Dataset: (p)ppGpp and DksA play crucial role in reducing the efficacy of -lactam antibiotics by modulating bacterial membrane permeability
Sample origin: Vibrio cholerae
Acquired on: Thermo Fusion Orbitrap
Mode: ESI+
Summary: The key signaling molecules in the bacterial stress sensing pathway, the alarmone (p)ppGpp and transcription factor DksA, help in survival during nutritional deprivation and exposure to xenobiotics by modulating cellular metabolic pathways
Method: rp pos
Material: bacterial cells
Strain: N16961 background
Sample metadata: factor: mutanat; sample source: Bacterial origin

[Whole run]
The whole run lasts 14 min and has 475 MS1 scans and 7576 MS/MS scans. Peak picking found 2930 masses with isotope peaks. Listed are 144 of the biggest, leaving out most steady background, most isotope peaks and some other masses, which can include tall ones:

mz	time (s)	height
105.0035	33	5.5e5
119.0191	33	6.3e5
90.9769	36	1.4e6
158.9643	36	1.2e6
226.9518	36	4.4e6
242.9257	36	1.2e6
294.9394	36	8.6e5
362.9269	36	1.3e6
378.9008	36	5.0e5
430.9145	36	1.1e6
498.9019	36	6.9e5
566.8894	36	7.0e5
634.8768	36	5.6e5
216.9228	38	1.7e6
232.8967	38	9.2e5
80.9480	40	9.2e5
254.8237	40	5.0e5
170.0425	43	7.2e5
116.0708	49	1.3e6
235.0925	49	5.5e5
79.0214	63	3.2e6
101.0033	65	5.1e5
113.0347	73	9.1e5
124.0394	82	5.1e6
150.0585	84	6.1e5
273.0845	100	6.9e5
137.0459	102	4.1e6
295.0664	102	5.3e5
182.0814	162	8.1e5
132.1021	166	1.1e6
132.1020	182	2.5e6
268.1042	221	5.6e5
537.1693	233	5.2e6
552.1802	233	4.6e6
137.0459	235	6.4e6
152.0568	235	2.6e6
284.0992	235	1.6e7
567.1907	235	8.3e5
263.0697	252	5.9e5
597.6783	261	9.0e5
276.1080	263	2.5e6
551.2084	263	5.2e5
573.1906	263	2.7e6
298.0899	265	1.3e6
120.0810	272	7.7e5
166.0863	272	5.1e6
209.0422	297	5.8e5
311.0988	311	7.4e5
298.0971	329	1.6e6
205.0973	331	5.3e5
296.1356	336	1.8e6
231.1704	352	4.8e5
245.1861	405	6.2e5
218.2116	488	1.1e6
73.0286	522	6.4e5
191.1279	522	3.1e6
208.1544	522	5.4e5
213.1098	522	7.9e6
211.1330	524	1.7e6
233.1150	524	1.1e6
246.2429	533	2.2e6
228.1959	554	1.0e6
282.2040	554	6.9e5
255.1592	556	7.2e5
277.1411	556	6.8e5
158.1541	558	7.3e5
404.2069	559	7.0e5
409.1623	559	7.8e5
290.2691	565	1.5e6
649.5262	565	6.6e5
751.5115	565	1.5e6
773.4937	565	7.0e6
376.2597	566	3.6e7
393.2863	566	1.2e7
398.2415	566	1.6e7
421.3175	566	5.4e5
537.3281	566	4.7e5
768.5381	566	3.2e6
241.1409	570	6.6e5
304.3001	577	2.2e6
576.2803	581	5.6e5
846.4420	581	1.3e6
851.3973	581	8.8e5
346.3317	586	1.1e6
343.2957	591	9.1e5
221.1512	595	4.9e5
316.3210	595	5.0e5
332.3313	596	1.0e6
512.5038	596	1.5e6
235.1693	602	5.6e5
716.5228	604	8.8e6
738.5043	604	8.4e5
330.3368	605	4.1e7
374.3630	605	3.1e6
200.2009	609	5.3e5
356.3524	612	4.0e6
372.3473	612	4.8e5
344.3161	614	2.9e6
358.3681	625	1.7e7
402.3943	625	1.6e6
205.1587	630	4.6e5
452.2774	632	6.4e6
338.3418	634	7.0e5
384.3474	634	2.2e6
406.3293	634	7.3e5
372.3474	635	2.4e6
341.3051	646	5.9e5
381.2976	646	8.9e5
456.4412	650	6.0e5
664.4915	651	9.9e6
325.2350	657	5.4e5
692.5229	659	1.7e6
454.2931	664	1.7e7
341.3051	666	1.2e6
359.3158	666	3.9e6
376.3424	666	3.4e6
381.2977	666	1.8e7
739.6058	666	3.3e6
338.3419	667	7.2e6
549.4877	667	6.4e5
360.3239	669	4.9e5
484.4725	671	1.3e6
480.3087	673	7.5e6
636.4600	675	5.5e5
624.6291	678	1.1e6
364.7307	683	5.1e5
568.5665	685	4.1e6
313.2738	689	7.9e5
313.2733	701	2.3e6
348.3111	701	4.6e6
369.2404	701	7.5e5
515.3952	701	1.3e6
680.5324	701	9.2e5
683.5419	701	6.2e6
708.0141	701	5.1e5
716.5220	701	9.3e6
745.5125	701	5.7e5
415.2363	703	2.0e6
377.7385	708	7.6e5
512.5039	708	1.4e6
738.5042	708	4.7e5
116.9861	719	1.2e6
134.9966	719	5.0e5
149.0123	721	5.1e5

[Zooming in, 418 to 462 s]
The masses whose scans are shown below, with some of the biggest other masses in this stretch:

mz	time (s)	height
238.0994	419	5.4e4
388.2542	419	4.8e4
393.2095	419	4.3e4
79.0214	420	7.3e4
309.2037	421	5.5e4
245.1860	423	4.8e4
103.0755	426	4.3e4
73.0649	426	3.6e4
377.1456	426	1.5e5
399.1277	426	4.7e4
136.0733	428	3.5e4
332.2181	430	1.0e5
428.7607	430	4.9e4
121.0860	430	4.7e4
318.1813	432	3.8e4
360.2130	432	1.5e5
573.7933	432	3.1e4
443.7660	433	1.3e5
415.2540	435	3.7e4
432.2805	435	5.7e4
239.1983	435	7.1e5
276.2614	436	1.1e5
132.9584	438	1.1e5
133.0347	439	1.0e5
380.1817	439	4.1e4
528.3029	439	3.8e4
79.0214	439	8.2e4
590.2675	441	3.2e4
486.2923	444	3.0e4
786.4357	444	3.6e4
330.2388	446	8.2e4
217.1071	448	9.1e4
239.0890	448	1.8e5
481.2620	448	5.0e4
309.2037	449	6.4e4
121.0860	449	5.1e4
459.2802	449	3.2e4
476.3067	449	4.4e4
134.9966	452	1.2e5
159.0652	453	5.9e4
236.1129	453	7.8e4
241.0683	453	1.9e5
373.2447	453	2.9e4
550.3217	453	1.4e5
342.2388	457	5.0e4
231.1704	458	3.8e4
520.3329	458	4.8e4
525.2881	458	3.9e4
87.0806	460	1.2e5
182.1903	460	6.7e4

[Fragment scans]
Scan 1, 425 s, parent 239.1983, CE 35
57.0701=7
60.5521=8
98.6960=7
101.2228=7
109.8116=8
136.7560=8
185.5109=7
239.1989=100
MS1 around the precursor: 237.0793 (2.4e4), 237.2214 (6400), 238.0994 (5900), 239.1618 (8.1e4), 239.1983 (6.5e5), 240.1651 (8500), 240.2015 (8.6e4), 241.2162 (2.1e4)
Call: Likely siloxane background ion. This scan alone may not settle the call. Confidence 0.93.

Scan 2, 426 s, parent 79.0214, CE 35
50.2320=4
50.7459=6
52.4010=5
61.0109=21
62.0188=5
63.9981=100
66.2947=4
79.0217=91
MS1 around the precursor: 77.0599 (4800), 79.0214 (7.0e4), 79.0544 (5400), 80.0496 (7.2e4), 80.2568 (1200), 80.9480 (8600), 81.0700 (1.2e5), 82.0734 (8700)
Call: Dimethyl sulfoxide, C[S+](C)[O-]; C2H6OS, [M+H]+. No standard was run. Confidence 0.90.
Possible structures for C2H6OS [M+H]+ (probability): Dimethyl sulfoxide, C[S+](C)[O-] 90% | other 10%
Fragment ions: m/z 61.0109 C2H5S+ loss of H2O | m/z 79.0217 precursor

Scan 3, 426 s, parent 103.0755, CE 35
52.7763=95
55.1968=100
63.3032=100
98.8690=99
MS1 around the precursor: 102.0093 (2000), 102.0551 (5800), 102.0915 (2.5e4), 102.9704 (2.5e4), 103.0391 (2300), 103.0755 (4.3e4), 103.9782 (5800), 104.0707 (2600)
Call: Tentative composition C5H11O2+. This scan alone may not settle the call. Much of the strong signal is not assigned to this ion.

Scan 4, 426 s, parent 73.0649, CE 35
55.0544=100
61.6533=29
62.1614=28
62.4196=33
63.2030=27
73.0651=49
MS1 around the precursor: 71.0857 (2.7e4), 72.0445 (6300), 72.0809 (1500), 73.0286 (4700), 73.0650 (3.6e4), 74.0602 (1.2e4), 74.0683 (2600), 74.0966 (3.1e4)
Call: Ion formula C4H9O+; adduct and structure open. This scan alone may not settle the call.

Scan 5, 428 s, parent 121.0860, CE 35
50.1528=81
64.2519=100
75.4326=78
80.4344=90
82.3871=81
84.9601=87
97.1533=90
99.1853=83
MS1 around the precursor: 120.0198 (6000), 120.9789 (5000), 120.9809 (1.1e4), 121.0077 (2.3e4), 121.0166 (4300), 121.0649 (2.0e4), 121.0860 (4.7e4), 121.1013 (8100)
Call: Tentative composition C5H13O3+. This scan alone may not settle the call. Much of the strong signal is not assigned to this ion. The spectrum may be mixed.

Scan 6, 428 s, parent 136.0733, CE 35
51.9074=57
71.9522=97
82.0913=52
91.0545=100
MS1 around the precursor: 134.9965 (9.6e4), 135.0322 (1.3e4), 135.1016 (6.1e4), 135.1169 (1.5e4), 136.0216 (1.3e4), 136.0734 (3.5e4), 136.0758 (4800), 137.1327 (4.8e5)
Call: Ion formula C6H11NNaO+; adduct and structure open. Another ion of the same compound would help confirm this.

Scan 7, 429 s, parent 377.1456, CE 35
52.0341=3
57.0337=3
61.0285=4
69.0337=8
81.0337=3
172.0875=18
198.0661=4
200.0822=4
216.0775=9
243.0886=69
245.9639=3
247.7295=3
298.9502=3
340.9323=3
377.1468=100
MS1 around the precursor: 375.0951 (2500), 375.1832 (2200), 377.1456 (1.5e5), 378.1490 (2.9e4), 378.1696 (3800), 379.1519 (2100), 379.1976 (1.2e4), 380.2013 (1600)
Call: Putatively Riboflavin (C17H20N4O6, [M+H]+): Cc1cc2nc3c(=O)[nH]c(=O)nc-3n(CC(O)C(O)C(O)CO)c2cc1C.
Fragment ions: m/z 57.0337 C3H5O+ | m/z 61.0285 C2H5O2+ | m/z 69.0337 C4H5O+ | m/z 81.0337 C5H5O+ | m/z 172.0875 C10H10N3+ | m/z 198.0661 C11H8N3O+ loss of C6H13NO5 | m/z 200.0822 C11H10N3O+ loss of C6H11NO5 | m/z 216.0775 C11H10N3O2+ loss of C6H11NO4 | m/z 243.0886 C12H11N4O2+ (piece *n1c2nc(=O)[nH]c(=O)c-2nc2cc(C)c(C)cc21) | m/z 377.1468 precursor

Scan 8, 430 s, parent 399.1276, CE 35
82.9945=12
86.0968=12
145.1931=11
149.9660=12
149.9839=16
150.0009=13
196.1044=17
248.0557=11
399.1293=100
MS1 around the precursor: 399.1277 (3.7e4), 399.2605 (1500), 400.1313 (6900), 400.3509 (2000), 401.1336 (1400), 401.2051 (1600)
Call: Comes out with scan 7, and together they fit one molecule, C17H20N4O6, as [M+H]+ there and [M+Na]+ here. The ion is then C17H20N4NaO6+.

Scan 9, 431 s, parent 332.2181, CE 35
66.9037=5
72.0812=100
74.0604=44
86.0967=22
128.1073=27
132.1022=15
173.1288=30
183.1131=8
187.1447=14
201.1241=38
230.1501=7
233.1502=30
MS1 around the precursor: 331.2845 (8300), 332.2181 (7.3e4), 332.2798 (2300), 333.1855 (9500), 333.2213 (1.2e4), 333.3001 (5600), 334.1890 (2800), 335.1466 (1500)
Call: Likely formula C15H29N3O5 ([M+H]+, ion C15H30N3O5+). Confidence 1.00.
Possible structures for C15H29N3O5 [M+H]+ (probability): Val-Thr-Leu, CC(C)CC(NC(=O)C(NC(=O)C(N)C(C)C)C(C)O)C(=O)O 16% | Val-Thr-Ile, CCC(C)C(NC(=O)C(NC(=O)C(N)C(C)C)C(C)O)C(=O)O 6% | other 78%
Fragment ions: m/z 72.0812 C4H10N+ | m/z 74.0604 C3H8NO+ | m/z 86.0967 C5H12N+ | m/z 128.1073 C7H14NO+ | m/z 132.1022 C6H14NO2+ | m/z 173.1288 C8H17N2O2+ loss of C7H13NO3 | m/z 183.1131 C9H15N2O2+ loss of C6H15NO3 | m/z 187.1447 C9H19N2O2+ loss of C6H11NO3 | m/z 201.1241 C9H17N2O3+ loss of C6H13NO2 | m/z 230.1501 C10H20N3O3+ loss of C5H10O2 | m/z 233.1502 C10H21N2O4+ loss of C5H9NO

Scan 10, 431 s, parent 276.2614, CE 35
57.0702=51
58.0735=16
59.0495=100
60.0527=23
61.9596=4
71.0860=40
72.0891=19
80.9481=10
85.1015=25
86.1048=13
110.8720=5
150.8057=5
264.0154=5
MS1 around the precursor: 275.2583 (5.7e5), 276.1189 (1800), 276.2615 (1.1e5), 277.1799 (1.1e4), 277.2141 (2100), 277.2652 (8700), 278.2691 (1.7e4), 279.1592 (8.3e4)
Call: Likely formula C16H34O3 ([M+H]+, ion C16H35O3+). The selected precursor is its M+1 isotope peak. Confidence 0.92.

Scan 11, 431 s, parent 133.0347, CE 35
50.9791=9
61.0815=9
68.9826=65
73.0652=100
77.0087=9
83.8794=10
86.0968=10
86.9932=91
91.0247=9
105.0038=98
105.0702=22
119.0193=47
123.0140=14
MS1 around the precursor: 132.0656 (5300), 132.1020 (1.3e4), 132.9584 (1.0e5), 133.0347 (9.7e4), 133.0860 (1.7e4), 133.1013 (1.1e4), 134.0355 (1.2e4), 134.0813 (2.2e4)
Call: Likely magnesium adduct ion: MgC3H9O4+. Confidence 0.97. The spectrum may be mixed.

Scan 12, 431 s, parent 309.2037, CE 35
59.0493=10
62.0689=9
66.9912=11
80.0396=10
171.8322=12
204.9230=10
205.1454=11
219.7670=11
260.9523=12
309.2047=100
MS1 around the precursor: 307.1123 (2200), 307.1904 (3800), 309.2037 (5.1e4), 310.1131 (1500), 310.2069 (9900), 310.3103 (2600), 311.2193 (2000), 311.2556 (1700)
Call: Ion formula C16H30NaO4+; adduct and structure open. Another ion of the same compound would help confirm this.

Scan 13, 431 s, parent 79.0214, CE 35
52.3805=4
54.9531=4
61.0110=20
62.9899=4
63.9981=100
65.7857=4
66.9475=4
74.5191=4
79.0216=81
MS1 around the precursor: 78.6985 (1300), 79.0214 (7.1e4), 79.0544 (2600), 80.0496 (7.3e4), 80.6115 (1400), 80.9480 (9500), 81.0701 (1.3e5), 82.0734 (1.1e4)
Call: Dimethyl sulfoxide, C[S+](C)[O-]; C2H6OS, [M+H]+. No standard was run. Confidence 0.91.
Possible structures for C2H6OS [M+H]+ (probability): Dimethyl sulfoxide, C[S+](C)[O-] 91% | other 9%
Fragment ions: m/z 61.0110 C2H5S+ loss of H2O | m/z 62.9899 CH3OS+ loss of CH4 | m/z 79.0216 precursor

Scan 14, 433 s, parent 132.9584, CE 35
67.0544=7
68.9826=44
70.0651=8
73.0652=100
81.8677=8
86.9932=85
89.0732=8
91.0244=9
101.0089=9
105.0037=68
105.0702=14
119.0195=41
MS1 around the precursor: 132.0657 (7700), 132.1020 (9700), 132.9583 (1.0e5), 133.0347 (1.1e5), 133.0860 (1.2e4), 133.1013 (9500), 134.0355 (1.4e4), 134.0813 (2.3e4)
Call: No annotation. The spectrum may be mixed.

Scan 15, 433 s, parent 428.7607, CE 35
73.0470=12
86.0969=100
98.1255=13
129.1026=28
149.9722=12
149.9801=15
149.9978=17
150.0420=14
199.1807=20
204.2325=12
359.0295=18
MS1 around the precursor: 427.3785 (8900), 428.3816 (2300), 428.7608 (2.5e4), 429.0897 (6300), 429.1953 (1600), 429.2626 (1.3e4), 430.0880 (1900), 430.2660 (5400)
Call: Likely multiply charged ion. Another ion of the same compound would help confirm this. Confidence 0.90.

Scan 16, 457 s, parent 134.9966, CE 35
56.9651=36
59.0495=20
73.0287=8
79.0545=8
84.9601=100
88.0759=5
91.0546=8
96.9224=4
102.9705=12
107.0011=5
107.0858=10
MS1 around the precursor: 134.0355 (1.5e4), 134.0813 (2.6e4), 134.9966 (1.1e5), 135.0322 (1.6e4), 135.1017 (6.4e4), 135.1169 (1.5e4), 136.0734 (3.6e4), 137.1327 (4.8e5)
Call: Likely calcium adduct ion: CaC2H7O4+. Confidence 0.88. The spectrum may be mixed.

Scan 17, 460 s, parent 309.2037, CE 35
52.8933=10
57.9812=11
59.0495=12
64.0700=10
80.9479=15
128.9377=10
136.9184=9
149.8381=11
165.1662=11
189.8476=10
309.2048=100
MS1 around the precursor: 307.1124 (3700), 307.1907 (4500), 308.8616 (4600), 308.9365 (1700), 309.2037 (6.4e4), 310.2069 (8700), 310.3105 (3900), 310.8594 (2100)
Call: Ion formula C16H30NaO4+; adduct and structure open. Another ion of the same compound would help confirm this.

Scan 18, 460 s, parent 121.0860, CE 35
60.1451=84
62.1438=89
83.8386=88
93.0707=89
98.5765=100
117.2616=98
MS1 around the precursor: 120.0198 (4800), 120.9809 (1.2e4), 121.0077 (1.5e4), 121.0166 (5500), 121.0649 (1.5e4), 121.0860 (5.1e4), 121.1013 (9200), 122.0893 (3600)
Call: Tentative composition C5H13O3+. This scan alone may not settle the call. Much of the strong signal is not assigned to this ion. The spectrum may be mixed.

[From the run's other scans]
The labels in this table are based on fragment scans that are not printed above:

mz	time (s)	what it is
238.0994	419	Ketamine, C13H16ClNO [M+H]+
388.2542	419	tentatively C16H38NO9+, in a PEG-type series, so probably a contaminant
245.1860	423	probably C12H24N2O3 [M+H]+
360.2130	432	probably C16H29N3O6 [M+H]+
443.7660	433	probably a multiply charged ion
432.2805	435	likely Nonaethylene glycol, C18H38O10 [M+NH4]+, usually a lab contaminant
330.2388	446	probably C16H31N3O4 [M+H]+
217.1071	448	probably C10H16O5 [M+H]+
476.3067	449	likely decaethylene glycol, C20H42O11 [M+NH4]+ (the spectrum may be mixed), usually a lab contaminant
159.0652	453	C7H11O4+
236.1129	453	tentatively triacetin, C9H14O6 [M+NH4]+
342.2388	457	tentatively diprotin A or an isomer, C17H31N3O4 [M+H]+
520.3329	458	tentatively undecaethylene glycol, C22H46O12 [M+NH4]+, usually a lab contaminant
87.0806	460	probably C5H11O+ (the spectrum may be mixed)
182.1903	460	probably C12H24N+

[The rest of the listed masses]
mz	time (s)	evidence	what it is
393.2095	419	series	likely a PEG-type polymer or detergent, one of a series with steps of C2H4O
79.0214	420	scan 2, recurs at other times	Dimethyl sulfoxide, C2H6OS [M+H]+, usually a lab contaminant (perhaps background, or a peak's tail)
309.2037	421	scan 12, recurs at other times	probably C16H30NaO4+ (perhaps background, or a peak's tail)
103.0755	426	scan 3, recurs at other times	tentatively C5H11O2+ (the spectrum may be mixed) (perhaps background, or a peak's tail)
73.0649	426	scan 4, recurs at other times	probably C4H9O+ (perhaps background, or a peak's tail)
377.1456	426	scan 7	putatively Riboflavin, C17H20N4O6 [M+H]+
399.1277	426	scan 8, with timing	probably [M+Na]+ of the molecule that gives 377.1456 (putatively Riboflavin)
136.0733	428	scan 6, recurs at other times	probably C6H11NNaO+ (perhaps background, or a peak's tail)
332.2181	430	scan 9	probably C15H29N3O5 [M+H]+
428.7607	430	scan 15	probably a multiply charged ion
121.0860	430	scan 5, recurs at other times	tentatively C5H13O3+ (the spectrum may be mixed) (perhaps background, or a peak's tail)
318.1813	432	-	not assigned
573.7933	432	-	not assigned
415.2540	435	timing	probably [M+H]+ of the molecule that gives 432.2805 (likely Nonaethylene glycol), usually a lab contaminant
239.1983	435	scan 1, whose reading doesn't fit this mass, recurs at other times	not assigned (perhaps background, or a peak's tail)
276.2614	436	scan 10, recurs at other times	perhaps an isotope peak of C16H35O3+ (perhaps background, or a peak's tail)
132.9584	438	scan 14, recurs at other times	not assigned (perhaps background, or a peak's tail)
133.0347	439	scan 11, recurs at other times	probably a magnesium adduct ion (perhaps background, or a peak's tail)
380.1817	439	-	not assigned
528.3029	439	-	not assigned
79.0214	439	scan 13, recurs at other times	Dimethyl sulfoxide, C2H6OS [M+H]+, usually a lab contaminant (perhaps background, or a peak's tail)
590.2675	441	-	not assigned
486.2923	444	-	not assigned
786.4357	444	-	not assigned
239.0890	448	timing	probably [M+Na]+ of the molecule that gives 217.1071 (C10H16O5)
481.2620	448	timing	probably [M+Na]+ of the molecule that gives 476.3067 (likely decaethylene glycol), usually a lab contaminant
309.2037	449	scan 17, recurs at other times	probably C16H30NaO4+ (perhaps background, or a peak's tail)
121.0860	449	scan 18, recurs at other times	tentatively C5H13O3+ (the spectrum may be mixed) (perhaps background, or a peak's tail)
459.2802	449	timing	probably [M+H]+ of the molecule that gives 476.3067 (likely decaethylene glycol), usually a lab contaminant
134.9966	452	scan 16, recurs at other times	probably a calcium adduct ion (perhaps background, or a peak's tail)
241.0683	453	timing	probably [M+Na]+ of the molecule that gives 236.1129 (tentatively triacetin)
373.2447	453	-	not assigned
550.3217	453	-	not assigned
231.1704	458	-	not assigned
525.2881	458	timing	probably [M+Na]+ of the molecule that gives 520.3329 (tentatively undecaethylene glycol), usually a lab contaminant

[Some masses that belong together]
- At 426 s, 2 masses probably come from one molecule, putatively Riboflavin (C17H20N4O6): 377.1456 [M+H]+ and 399.1277 [M+Na]+.
- At 435 s, 2 masses probably come from one molecule, likely Nonaethylene glycol (C18H38O10), usually a lab contaminant: 432.2805 [M+NH4]+ and 415.2540 [M+H]+.
- At 448 s, 2 masses probably come from one molecule, C10H16O5: 217.1071 [M+H]+ and 239.0890 [M+Na]+.
- At 449 s, 3 masses probably come from one molecule, likely decaethylene glycol (C20H42O11), usually a lab contaminant: 476.3067 [M+NH4]+, 459.2802 [M+H]+ and 481.2620 [M+Na]+.
- At 453 s, 2 masses probably come from one molecule, tentatively triacetin (C9H14O6): 236.1129 [M+NH4]+ and 241.0683 [M+Na]+.
- At 458 s, 2 masses probably come from one molecule, tentatively undecaethylene glycol (C22H46O12), usually a lab contaminant: 520.3329 [M+NH4]+ and 525.2881 [M+Na]+.